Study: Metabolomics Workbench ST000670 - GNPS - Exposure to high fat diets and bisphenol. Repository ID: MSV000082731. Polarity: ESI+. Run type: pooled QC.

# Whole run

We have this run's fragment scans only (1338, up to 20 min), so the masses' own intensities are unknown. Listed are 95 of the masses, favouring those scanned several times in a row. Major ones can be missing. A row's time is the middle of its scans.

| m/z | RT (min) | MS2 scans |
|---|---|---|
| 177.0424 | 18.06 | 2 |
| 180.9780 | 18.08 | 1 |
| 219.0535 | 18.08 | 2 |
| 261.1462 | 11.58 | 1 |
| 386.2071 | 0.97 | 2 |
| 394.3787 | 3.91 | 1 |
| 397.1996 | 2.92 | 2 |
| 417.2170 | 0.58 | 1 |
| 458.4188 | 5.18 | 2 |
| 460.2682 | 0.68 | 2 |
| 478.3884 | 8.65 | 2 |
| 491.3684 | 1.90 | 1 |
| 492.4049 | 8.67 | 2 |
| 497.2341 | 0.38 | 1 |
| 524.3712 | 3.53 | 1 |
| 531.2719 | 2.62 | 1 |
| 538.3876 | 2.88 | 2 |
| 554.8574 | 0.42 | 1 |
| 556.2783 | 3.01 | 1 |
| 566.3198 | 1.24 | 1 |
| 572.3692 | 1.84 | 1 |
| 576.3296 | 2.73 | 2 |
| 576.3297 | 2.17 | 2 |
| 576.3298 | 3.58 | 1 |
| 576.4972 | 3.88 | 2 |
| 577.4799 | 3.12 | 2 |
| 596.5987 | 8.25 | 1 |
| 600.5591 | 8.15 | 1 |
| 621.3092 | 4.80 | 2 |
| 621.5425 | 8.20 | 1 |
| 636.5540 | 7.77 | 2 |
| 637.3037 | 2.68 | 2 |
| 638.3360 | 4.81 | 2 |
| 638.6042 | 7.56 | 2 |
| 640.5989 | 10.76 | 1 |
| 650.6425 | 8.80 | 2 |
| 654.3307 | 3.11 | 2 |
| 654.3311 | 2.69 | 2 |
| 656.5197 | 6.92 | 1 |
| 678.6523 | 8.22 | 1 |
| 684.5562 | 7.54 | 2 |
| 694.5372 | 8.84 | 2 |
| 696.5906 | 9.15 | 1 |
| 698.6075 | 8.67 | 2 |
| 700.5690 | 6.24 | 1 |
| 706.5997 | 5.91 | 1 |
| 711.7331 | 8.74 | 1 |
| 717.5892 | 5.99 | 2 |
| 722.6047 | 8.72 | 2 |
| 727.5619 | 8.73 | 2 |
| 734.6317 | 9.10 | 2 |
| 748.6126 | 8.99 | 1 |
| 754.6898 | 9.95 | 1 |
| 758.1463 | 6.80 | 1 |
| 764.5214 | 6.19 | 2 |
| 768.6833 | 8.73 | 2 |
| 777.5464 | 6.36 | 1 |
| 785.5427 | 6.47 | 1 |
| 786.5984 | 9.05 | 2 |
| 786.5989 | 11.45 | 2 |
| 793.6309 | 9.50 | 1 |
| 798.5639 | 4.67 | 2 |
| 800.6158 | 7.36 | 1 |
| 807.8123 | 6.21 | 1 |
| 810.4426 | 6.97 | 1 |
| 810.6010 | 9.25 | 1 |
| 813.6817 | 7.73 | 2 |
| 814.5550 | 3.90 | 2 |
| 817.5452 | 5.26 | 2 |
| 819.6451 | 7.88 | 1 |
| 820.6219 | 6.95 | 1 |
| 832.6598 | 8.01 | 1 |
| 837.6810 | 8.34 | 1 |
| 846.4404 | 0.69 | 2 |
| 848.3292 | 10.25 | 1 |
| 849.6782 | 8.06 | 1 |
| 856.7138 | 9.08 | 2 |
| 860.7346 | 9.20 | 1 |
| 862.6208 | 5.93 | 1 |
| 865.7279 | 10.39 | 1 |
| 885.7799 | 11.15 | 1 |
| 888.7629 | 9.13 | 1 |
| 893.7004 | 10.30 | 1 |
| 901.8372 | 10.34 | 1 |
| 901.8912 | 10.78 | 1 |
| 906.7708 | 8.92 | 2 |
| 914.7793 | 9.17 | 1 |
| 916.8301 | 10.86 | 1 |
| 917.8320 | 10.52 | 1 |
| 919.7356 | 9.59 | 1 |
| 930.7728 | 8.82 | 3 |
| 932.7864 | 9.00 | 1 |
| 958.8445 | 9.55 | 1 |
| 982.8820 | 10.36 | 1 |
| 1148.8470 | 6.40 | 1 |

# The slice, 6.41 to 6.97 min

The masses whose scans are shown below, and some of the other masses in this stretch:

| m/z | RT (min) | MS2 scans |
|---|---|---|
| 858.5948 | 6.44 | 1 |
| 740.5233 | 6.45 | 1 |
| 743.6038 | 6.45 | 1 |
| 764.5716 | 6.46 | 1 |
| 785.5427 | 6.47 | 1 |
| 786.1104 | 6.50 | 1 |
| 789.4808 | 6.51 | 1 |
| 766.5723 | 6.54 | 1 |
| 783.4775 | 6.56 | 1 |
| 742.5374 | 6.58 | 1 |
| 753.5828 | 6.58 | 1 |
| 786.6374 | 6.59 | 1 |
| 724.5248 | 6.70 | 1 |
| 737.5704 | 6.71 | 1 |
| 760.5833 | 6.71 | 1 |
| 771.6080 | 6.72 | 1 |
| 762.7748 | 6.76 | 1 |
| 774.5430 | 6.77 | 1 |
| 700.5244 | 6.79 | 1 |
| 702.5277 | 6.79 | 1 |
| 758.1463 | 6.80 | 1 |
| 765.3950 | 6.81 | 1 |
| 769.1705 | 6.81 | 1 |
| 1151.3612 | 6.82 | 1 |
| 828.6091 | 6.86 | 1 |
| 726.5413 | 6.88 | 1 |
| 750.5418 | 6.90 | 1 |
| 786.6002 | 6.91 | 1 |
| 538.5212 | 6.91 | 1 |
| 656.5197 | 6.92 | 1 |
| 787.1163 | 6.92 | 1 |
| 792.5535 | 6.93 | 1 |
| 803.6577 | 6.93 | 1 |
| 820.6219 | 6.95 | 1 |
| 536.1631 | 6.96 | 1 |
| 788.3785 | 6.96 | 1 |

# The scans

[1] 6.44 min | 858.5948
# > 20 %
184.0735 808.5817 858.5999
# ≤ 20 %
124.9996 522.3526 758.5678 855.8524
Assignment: PC 42:8, C50H84NO8P, [M+H]+; phosphatidylcholine by its class-specific fragments. Sum composition; the individual chains are not resolved.
Peak assignments: 858.5999 C50H85NO8P+ precursor; 808.5817 C46H83NO8P+; 184.0735 C5H15NO4P+

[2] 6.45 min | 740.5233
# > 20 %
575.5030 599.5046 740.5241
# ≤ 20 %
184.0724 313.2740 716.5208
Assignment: Fragments are those of a phosphatidylethanolamine. Mass fits PE 36:4, C41H74NO8P, as [M+H]+. Only the total of carbons and double bonds is known.
Peak assignments: 740.5241 C41H75NO8P+ precursor; 599.5046 C39H67O4+; 575.5030 C37H67O4+; 313.2740 C19H37O3+

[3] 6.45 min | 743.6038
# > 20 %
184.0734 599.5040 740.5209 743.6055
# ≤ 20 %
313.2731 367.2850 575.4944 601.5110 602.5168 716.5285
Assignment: Best ion formula, uncertain: C42H84N2O6P+. A better scan would help confirm this.

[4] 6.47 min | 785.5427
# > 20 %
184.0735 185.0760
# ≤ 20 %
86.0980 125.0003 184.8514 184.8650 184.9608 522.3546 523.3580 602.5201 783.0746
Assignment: Best ion formula, uncertain: C42H78N2O9P+. Confidence 0.77.
Peak assignments: 184.0735 C5H15NO4P+; 125.0003 C2H6O4P+

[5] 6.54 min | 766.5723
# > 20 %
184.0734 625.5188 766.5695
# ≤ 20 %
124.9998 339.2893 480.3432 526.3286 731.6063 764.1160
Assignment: Lipid: PC O-36:5 (C44H80NO7P, [M+H]+).
Peak assignments: 766.5695 C44H81NO7P+ precursor; 526.3286 C28H49NO6P+; 339.2893 C21H39O3+; 184.0734 C5H15NO4P+

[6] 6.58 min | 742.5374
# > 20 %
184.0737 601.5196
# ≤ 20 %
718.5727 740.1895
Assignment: The ion is C41H77NO8P+. Confidence 0.98.
Peak assignments: 601.5196 C39H69O4+; 184.0737 C5H15NO4P+

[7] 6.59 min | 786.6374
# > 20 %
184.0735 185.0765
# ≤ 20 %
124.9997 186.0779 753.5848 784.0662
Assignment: Level 4: C45H89NO7P+.
Peak assignments: 184.0735 C5H15NO4P+

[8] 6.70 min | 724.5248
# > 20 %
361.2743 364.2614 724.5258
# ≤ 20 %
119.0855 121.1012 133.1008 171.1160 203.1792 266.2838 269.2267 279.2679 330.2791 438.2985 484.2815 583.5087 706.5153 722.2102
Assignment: The ion is C41H75NO7P+. Confidence 1.00.
Peak assignments: 724.5258 C41H75NO7P+ precursor; 583.5087 C39H67O3+; 484.2815 C25H43NO6P+; 364.2614 C18H39NO4P+; 361.2743 C23H37O3+; 279.2679 C19H35O+; 203.1792 C15H23+

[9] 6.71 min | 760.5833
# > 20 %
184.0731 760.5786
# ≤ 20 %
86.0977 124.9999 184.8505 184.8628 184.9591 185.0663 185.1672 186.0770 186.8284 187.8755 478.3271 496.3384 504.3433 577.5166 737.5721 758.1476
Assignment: Lipid: PC 34:1 (C42H82NO8P, [M+H]+). Only the total of carbons and double bonds is known.
Peak assignments: 760.5786 C42H83NO8P+ precursor; 496.3384 C24H51NO7P+; 184.0731 C5H15NO4P+; 124.9999 C2H6O4P+

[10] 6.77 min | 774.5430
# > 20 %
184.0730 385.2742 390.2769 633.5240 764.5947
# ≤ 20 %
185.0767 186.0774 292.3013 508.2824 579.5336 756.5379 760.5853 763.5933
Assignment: The ion is C45H77NO7P+. Confidence 1.00.
Peak assignments: 633.5240 C43H69O3+; 579.5336 C37H71O4+; 508.2824 C27H43NO6P+; 390.2769 C20H41NO4P+; 385.2742 C25H37O3+; 184.0730 C5H15NO4P+

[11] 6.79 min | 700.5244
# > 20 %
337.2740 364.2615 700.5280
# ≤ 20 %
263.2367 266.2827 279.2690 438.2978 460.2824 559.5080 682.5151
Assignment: Tentatively the lipid PE O-34:3 (C39H74NO7P, [M+H]+). Confidence 0.58.
Peak assignments: 700.5280 C39H75NO7P+ precursor; 559.5080 C37H67O3+; 460.2824 C23H43NO6P+; 337.2740 C21H37O3+

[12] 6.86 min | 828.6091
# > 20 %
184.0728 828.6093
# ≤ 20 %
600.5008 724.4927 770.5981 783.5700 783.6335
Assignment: Probably PC 38:3;O, C46H86NO9P, as [M+H]+. Confidence 0.71.
Peak assignments: 828.6093 C46H87NO9P+ precursor; 600.5008 C38H66NO4+; 184.0728 C5H15NO4P+

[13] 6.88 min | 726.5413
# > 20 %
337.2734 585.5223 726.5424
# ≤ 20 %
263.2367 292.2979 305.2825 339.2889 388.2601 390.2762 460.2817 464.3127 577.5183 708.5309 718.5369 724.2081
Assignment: Lipid PE O-36:4 (C41H76NO7P, [M+H]+); chains and positions are not fixed. Confidence 0.98.
Peak assignments: 726.5424 C41H77NO7P+ precursor; 585.5223 C39H69O3+; 577.5183 C37H69O4+; 460.2817 C23H43NO6P+; 390.2762 C20H41NO4P+; 337.2734 C21H37O3+

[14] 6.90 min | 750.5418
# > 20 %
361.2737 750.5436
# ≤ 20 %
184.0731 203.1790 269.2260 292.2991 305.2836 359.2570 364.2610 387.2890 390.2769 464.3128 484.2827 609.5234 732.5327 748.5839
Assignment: The ion is C43H77NO7P+. Confidence 0.99.
Peak assignments: 750.5436 C43H77NO7P+ precursor; 732.5327 C43H75NO6P+; 609.5234 C41H69O3+; 484.2827 C25H43NO6P+; 387.2890 C25H39O3+; 361.2737 C23H37O3+; 184.0731 C5H15NO4P+

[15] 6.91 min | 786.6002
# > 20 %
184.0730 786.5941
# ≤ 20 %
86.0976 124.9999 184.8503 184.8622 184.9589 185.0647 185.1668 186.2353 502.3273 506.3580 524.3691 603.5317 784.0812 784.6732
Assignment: Lipid: PC 36:2 (C44H84NO8P, [M+H]+). Sum composition; the individual chains are not resolved.
Peak assignments: 786.5941 C44H85NO8P+ precursor; 524.3691 C26H55NO7P+; 184.0730 C5H15NO4P+; 124.9999 C2H6O4P+

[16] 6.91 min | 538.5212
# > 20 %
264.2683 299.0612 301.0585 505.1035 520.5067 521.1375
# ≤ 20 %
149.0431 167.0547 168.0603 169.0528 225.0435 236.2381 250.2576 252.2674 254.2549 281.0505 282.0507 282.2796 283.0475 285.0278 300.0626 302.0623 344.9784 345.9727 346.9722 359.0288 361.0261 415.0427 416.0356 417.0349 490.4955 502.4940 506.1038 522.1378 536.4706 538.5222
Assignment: [M+H]+ of Cer 18:1;O2/16:0, C34H67NO3 (rule-based lipid annotation). Double-bond positions are not determined.
Peak assignments: 538.5222 C34H68NO3+ precursor; 520.5067 C34H66NO2+; 282.2796 C18H36NO+; 264.2683 C18H34N+; 252.2674 C17H34N+; 236.2381 C16H30N+

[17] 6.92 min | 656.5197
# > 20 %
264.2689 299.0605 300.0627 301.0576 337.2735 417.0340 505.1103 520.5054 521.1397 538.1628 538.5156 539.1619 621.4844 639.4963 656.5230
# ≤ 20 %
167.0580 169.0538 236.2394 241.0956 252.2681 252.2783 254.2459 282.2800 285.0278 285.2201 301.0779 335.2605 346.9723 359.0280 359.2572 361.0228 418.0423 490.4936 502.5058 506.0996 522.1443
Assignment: Level 4: C41H70NO5+.
Peak assignments: 656.5230 C41H70NO5+ precursor; 639.4963 C41H67O5+; 621.4844 C41H65O4+; 359.2572 C23H35O3+; 337.2735 C21H37O3+; 335.2605 C24H33N+•; 285.2201 C20H29O+; 282.2800 C18H36NO+; 264.2689 C18H34N+; 252.2681 C17H34N+; 167.0580 C8H9NO3+•

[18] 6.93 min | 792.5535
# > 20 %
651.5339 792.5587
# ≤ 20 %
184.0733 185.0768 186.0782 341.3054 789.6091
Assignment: The ion is C45H79NO8P+.

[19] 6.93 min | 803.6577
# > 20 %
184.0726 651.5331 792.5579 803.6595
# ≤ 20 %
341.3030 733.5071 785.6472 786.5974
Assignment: Best ion formula, uncertain: C45H92N2O7P+.
Peak assignments: 803.6595 C45H92N2O7P+ precursor; 651.5331 C36H76O7P+; 184.0726 C5H15NO4P+

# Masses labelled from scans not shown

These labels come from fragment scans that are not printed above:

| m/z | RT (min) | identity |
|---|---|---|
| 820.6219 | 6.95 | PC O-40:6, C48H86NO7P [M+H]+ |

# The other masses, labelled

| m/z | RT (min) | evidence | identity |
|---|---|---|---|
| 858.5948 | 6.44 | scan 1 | PC 42:8, C50H84NO8P [M+H]+ |
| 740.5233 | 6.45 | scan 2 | PE 36:4, C41H74NO8P [M+H]+ |
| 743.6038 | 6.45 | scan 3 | tentatively C42H84N2O6P+ |
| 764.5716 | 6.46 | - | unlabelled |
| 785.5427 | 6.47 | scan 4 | tentatively C42H78N2O9P+ |
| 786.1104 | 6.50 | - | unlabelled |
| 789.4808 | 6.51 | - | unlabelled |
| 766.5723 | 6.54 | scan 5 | PC O-36:5, C44H80NO7P [M+H]+ |
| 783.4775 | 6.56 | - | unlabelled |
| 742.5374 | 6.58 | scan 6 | C41H77NO8P+ |
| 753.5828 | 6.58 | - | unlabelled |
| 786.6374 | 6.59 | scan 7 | C45H89NO7P+ |
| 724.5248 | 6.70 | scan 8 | C41H75NO7P+ |
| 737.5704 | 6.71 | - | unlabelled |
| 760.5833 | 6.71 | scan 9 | PC 34:1, C42H82NO8P [M+H]+ |
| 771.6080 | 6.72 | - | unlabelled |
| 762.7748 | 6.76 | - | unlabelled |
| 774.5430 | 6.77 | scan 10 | C45H77NO7P+ |
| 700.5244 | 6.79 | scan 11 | tentatively PE O-34:3, C39H74NO7P [M+H]+ |
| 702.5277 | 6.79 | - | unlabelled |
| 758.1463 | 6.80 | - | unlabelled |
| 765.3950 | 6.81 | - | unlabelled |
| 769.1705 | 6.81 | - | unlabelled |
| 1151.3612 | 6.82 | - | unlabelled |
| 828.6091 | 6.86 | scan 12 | likely PC 38:3;O, C46H86NO9P [M+H]+ |
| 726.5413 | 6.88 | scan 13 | PE O-36:4, C41H76NO7P [M+H]+ |
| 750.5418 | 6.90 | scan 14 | C43H77NO7P+ |
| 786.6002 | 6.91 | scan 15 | PC 36:2, C44H84NO8P [M+H]+ |
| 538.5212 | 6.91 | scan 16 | Cer 18:1;O2/16:0, C34H67NO3 [M+H]+ |
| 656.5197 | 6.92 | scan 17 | C41H70NO5+ |
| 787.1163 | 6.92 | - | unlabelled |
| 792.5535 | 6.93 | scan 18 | probably C45H79NO8P+ |
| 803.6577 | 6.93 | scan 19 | tentatively C45H92N2O7P+ |
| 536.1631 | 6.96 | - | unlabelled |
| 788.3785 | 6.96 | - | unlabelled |